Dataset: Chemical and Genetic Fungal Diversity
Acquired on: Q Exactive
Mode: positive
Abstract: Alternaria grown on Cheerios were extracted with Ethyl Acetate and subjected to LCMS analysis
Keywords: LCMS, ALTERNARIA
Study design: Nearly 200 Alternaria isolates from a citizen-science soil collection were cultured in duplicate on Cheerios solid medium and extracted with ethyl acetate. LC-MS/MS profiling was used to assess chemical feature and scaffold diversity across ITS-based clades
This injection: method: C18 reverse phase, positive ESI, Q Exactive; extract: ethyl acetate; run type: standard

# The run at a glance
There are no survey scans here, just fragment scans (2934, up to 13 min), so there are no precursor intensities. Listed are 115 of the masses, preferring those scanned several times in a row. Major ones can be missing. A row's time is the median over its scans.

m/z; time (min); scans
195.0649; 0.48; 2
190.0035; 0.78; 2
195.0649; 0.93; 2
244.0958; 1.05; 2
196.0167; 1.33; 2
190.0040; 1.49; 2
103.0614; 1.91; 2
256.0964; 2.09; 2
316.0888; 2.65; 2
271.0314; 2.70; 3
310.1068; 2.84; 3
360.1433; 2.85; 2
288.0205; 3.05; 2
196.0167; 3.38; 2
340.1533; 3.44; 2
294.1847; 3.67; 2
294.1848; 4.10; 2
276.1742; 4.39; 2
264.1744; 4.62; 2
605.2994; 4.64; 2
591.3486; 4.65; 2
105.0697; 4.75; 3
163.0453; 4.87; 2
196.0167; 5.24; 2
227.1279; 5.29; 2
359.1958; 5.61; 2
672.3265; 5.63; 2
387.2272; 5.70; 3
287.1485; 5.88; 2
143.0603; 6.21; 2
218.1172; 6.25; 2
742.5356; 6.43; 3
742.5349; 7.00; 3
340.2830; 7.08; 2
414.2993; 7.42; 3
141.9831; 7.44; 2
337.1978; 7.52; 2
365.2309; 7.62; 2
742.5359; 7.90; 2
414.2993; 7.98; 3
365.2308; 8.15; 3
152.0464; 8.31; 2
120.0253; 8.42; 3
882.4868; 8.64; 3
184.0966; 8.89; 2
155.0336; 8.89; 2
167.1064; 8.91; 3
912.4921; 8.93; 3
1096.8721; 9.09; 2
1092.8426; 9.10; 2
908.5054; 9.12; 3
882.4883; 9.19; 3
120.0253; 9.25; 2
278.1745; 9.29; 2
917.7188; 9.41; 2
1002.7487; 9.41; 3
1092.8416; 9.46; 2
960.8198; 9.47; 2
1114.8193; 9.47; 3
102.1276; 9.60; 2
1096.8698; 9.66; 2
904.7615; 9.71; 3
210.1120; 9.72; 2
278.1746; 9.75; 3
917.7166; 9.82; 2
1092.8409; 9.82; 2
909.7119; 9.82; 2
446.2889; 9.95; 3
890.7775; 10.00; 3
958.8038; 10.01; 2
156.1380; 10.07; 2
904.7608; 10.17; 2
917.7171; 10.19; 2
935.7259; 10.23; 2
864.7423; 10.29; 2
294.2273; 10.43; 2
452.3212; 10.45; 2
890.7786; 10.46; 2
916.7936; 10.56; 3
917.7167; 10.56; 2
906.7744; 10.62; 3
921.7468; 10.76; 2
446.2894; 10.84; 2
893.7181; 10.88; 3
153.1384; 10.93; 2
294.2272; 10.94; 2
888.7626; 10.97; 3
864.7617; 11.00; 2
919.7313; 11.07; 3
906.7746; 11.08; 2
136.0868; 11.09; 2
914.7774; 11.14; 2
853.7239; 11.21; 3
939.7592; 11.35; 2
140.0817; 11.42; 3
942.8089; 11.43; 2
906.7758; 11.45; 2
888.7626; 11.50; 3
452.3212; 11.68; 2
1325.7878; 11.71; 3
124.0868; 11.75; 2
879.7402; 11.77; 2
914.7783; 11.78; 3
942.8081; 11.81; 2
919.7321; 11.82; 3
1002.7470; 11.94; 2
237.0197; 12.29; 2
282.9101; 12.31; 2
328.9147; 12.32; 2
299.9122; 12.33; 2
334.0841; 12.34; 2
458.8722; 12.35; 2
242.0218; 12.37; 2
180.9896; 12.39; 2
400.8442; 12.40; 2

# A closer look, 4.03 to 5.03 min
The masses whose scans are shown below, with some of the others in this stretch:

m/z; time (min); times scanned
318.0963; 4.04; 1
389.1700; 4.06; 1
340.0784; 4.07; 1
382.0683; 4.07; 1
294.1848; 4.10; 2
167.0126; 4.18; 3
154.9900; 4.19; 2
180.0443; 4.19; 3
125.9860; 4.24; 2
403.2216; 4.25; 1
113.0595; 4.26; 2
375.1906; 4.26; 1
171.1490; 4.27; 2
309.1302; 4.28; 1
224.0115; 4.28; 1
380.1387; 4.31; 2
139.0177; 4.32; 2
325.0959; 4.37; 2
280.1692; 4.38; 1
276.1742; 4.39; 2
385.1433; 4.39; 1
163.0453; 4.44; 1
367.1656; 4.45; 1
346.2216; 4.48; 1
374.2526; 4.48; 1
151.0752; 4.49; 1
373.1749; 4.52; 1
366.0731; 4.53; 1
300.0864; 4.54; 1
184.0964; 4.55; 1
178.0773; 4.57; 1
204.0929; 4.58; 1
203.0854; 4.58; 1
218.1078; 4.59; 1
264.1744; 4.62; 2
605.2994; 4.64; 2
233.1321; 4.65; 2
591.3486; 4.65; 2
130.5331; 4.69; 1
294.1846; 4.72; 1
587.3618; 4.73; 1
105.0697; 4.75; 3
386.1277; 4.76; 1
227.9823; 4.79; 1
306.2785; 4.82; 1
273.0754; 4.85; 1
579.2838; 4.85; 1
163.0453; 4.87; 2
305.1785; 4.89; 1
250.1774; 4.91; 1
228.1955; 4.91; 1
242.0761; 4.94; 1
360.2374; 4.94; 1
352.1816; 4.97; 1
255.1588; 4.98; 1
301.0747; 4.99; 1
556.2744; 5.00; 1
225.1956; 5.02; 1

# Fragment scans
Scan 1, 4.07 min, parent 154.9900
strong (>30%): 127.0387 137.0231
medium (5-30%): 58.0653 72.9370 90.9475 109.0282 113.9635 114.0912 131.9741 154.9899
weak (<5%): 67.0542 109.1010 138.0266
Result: Reads as iron adduct ion (FeC4H7N2O+). A better scan would help confirm this. Confidence 0.91.

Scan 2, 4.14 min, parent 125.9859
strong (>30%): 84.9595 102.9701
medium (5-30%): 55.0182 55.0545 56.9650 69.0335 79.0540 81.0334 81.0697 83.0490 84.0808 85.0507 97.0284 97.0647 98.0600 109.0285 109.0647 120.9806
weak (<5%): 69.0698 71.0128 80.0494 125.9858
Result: Reads as calcium adduct ion (CaC3H4NO2+). Confidence 0.65.

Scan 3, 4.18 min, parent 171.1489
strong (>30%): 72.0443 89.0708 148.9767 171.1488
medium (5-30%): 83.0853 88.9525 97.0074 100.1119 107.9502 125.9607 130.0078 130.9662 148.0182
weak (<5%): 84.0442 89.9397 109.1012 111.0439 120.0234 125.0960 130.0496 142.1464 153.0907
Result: [M+H]+ of C9H18N2O; best candidate, uncertain: 3-Cyclohexyl-1,1-dimethylurea, CN(C)C(=O)NC1CCCCC1. Confidence 0.57.
Structure candidates for C9H18N2O [M+H]+, most likely first:
- 3-Cyclohexyl-1,1-dimethylurea, CN(C)C(=O)NC1CCCCC1 57%
- none of these 43%
Peak formulas, by exact mass:
- 72.0443 C3H6NO+ loss of C6H13N
- 83.0853 C6H11+ loss of C3H8N2O
- 84.0442 C4H6NO+ loss of C5H13N
- 89.0708 C3H9N2O+ loss of C6H10
- 100.1119 C6H14N+ loss of C3H5NO
- 109.1012 C8H13+ loss of CH6N2O
- 125.0960 C8H13O+ loss of CH6N2
- 171.1488 precursor

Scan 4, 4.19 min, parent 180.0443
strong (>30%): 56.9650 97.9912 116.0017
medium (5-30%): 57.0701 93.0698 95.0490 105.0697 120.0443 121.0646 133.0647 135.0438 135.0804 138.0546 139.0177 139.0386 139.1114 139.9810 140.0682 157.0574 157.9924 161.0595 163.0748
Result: Small ions: 105.0697 C8H9+, 57.0701 C4H9+.

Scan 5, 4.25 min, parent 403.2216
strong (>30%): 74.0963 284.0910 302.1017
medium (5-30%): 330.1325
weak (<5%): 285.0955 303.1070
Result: Best ion formula, uncertain: C22H31N2O5+. Confidence 0.59.
Peak formulas, by exact mass:
- 74.0963 C4H12N+
- 302.1017 C16H16NO5+
- 330.1325 C18H20NO5+ loss of C4H11N

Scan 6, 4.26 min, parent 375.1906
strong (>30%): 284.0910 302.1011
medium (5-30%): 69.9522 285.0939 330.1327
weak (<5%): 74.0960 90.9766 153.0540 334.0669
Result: Best ion formula, uncertain: C20H27N2O5+. Much of the strong signal is not assigned to this ion.

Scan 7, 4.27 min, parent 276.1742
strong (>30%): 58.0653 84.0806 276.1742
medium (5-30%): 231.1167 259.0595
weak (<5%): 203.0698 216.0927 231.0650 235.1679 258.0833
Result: [M+H]+ of C20H21N; best candidate, uncertain: cyclobenzaprine, CN(C)CCC=C1c2ccccc2C=Cc2ccccc21. Confidence 0.57.
Structure candidates, most likely first:
- cyclobenzaprine, CN(C)CCC=C1c2ccccc2C=Cc2ccccc21 as [M+H]+ 57%
- CN(C)CC1C2c3ccccc3C3C(c4ccccc42)C13 as [M+H]+ 15%
- CN(C)CCC=C1C=c2ccccc2=Cc2ccccc21 as [M+H]+ 9%
- E-10-Hydroxyamitriptyline, CN(C)CCC=C1c2ccccc2CC(O)c2ccccc21 as [M+H-H2O]+ 5%
- none of these 14%
Peak formulas, by exact mass:
- 58.0653 C3H8N+
- 84.0806 C5H10N+
- 231.1167 C18H15+ loss of C2H7N
- 276.1742 precursor

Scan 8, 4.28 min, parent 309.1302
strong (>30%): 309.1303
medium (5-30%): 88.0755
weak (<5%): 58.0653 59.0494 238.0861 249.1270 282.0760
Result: Best ion formula, uncertain: C14H22NaO6+. A better scan would help confirm this.

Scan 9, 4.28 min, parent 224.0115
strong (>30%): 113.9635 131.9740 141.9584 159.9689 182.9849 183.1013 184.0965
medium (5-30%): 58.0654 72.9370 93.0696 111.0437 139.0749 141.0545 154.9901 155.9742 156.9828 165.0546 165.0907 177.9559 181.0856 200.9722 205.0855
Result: Reads as iron adduct ion (FeC7H10N3O2+). Confidence 0.90.

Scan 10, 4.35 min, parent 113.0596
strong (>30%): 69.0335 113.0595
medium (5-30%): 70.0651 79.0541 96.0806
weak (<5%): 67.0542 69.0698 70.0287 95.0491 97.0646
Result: [M+H-H2O]+ of C6H10O3; best candidate, uncertain: (Hydroxyethyl)methacrylate, C=C(C)C(=O)OCCO. Confidence 0.67.
Structure candidates for C6H10O3 [M+H-H2O]+, most likely first:
- (Hydroxyethyl)methacrylate, C=C(C)C(=O)OCCO 67%
- none of these 33%
Peak formulas, by exact mass:
- 67.0542 C5H7+ loss of CH2O2
- 69.0335 C4H5O+ loss of C2H4O
- 69.0698 C5H9+ loss of CO2
- 113.0595 precursor

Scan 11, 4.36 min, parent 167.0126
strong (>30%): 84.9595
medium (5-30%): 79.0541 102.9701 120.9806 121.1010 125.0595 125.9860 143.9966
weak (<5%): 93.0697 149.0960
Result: Reads as inorganic or metal-containing ion. Confidence 0.80.

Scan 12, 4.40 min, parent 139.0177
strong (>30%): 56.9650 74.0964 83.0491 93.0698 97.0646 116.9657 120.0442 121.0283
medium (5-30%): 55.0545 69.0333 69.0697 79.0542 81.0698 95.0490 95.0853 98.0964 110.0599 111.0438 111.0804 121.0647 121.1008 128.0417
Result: Reads as calcium adduct ion (CaC4H7N2O+). A better scan would help confirm this. Confidence 0.77.

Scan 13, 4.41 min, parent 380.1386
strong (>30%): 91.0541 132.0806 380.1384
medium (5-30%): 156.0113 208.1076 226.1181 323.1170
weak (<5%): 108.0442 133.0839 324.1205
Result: [M+H]+ of C24H17N3O2, probably Benzomalvin B, CN1C(=O)c2ccccc2-n2c(nc3ccccc3c2=O)C1=Cc1ccccc1. Confidence 0.71.
Structure candidates for C24H17N3O2 [M+H]+, most likely first:
- Benzomalvin B, CN1C(=O)c2ccccc2-n2c(nc3ccccc3c2=O)C1=Cc1ccccc1 71%
- none of these 29%
Peak formulas, by exact mass:
- 91.0541 C7H7+ benzyl/tropylium
- 108.0442 C6H6NO+
- 132.0806 C9H10N+
- 323.1170 C22H15N2O+ loss of C2H3NO
- 380.1384 precursor

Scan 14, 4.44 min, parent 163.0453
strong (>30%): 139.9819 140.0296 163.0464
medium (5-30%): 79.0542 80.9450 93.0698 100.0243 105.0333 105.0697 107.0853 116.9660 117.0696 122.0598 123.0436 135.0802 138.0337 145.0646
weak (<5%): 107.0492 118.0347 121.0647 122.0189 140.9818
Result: Small ions: 117.0696 C9H9+.

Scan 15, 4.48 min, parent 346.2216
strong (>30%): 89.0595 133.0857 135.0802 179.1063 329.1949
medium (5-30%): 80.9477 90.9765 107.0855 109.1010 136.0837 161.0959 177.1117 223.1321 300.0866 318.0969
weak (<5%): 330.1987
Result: Tentatively Cc1ccc(OCCOCCOCCOCCOCCO)cc1 or a related isomer (C17H28O6, [M+NH4]+). Confidence 0.51.
Structure candidates for C17H28O6 [M+NH4]+, most likely first:
- Cc1ccc(OCCOCCOCCOCCOCCO)cc1 33%
- Cc1cccc(OCCOCCOCCOCCOCCO)c1 (in silico) 4%
- Cc1ccccc1OCCOCCOCCOCCOCCO (in silico) 3%
- none of these 60%
Peak formulas, by exact mass:
- 89.0595 C4H9O2+
- 107.0855 C8H11+
- 109.1010 C8H13+
- 133.0857 C6H13O3+
- 135.0802 C9H11O+
- 161.0959 C11H13O+
- 177.1117 C8H17O4+
- 179.1063 C11H15O2+
- 329.1949 C17H29O6+ loss of NH3

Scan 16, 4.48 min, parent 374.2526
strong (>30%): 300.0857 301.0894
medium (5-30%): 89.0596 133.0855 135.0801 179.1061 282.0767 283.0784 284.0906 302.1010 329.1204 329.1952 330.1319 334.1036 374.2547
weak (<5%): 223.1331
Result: Ion formula C19H36NO6+; adduct and structure open. A better scan would help confirm this. Much of the strong signal is not assigned to this ion.

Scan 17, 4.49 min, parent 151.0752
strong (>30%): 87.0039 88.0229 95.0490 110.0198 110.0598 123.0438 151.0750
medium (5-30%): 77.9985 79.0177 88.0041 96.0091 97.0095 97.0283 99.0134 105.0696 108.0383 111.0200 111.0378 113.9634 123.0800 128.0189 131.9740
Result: Ion formula C9H11O2+; adduct and structure open. A better scan would help confirm this. Much of the strong signal is not assigned to this ion.

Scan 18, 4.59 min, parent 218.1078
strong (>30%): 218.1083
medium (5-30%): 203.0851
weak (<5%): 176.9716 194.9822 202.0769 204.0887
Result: Likely formula C12H12FN3 ([M+H]+, ion C12H13FN3+). Confidence 0.84.
Peak formulas, by exact mass:
- 202.0769 C11H9FN3+ loss of CH4
- 203.0851 C11H10FN3+•
- 218.1083 precursor

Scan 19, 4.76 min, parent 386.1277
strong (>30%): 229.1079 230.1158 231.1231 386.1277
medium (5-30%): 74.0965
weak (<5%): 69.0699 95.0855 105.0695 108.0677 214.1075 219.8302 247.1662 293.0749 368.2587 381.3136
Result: Likely formula C18H19N5O3S ([M+H]+, ion C18H20N5O3S+). Confidence 0.82.
Structure candidates for C18H19N5O3S [M+H]+, most likely first:
- Nc1ccc(S(=O)(=O)Nc2nc3ccccc3nc2N2CCOCC2)cc1 30%
- none of these 70%
Peak formulas, by exact mass:
- 69.0699 C5H9+
- 74.0965 C4H12N+
- 95.0855 C7H11+
- 105.0695 C8H9+
- 214.1075 C11H12N5+
- 229.1079 C12H13N4O+
- 230.1158 C12H14N4O+•
- 231.1231 C12H15N4O+
- 386.1277 precursor

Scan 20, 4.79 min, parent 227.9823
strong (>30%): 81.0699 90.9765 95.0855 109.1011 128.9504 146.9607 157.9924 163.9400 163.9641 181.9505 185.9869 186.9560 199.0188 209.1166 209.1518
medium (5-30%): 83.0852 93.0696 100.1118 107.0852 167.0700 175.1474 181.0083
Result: Reads as iron adduct ion (FeC6H8N2O4+). Confidence 0.80.

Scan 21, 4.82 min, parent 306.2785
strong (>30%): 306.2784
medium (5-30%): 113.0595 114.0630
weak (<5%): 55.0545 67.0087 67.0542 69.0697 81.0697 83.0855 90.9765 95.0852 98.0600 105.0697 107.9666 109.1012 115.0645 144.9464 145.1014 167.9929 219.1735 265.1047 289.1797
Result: Best ion formula, uncertain: C20H36NO+. This spectrum alone may not be enough to confirm it.

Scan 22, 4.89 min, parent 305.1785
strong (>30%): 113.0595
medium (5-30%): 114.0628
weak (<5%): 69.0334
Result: [M+NH4]+ of C14H22O6; best candidate, uncertain: C=C(C)C(=O)OCCOCCOCCOC(=O)C(=C)C. The selected precursor is its M+1 isotope peak. Confidence 0.58.

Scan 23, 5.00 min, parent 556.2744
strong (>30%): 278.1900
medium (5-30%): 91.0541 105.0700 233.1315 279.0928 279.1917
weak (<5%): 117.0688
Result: Small ions: 105.0700 C8H9+, 91.0541 C7H7+.

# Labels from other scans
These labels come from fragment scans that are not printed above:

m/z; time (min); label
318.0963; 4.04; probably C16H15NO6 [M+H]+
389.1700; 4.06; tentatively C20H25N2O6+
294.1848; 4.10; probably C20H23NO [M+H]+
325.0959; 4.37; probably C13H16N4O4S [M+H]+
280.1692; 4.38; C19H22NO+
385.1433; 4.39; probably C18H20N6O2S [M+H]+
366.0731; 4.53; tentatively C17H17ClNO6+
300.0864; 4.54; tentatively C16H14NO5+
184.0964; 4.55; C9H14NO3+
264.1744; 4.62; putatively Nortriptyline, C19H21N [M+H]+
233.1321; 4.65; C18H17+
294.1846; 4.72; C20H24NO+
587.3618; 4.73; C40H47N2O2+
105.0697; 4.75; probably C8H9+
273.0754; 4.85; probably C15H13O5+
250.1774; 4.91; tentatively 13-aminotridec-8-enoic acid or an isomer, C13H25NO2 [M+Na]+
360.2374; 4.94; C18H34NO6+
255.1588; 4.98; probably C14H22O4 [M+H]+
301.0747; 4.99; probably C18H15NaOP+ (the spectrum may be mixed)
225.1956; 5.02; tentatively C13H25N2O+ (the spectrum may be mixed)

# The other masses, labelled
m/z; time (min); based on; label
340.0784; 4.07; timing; probably [M+Na]+ of the molecule that gives 318.0963 (C16H15NO6)
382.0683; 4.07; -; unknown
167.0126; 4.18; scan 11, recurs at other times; probably an inorganic or metal-containing ion (perhaps background, or a peak's tail)
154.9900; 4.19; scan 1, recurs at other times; probably an iron adduct ion (perhaps background, or a peak's tail)
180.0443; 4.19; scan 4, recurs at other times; unknown (perhaps background, or a peak's tail)
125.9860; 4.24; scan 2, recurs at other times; probably a calcium adduct ion (perhaps background, or a peak's tail)
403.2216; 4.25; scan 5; tentatively C22H31N2O5+
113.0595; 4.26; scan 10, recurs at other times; tentatively (Hydroxyethyl)methacrylate, C6H10O3 [M+H-H2O]+, usually a lab contaminant (perhaps background, or a peak's tail)
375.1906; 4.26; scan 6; tentatively C20H27N2O5+ (the spectrum may be mixed)
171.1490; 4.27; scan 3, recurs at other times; tentatively 3-Cyclohexyl-1,1-dimethylurea, C9H18N2O [M+H]+ (perhaps background, or a peak's tail)
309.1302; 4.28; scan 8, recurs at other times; tentatively C14H22NaO6+ (perhaps background, or a peak's tail)
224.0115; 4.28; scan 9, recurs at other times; probably an iron adduct ion (perhaps background, or a peak's tail)
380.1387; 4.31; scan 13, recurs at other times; likely Benzomalvin B, C24H17N3O2 [M+H]+ (perhaps background, or a peak's tail)
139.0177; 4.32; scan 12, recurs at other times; probably a calcium adduct ion (perhaps background, or a peak's tail)
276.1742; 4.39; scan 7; tentatively cyclobenzaprine, C20H21N [M+H]+
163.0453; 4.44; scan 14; unknown
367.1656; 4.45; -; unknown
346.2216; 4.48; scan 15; tentatively Cc1ccc(OCCOCCOCCOCCOCCO)cc1 or an isomer, C17H28O6 [M+NH4]+, usually a lab contaminant
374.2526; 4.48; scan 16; probably C19H36NO6+ (the spectrum may be mixed)
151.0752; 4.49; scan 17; probably C9H11O2+ (the spectrum may be mixed)
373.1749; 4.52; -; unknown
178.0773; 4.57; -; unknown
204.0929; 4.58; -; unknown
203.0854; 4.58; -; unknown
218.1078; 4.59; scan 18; probably C12H12FN3 [M+H]+
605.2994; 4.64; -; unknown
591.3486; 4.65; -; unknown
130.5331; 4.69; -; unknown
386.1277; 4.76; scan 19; probably C18H19N5O3S [M+H]+
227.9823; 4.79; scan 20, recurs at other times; probably an iron adduct ion (perhaps background, or a peak's tail)
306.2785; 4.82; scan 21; tentatively C20H36NO+
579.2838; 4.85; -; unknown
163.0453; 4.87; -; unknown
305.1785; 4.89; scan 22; perhaps an isotope peak of C14H26NO6+
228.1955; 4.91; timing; probably [M+H]+ of the molecule that gives 250.1774 (tentatively 13-aminotridec-8-enoic acid or an isomer)
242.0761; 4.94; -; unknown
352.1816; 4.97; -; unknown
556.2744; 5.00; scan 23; unknown

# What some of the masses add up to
- At 4.04 min, 2 masses probably come from one molecule, C16H15NO6: 318.0963 [M+H]+ and 340.0784 [M+Na]+.
- At 4.91 min, 2 masses probably come from one molecule, tentatively 13-aminotridec-8-enoic acid or an isomer (C13H25NO2): 250.1774 [M+Na]+ and 228.1955 [M+H]+.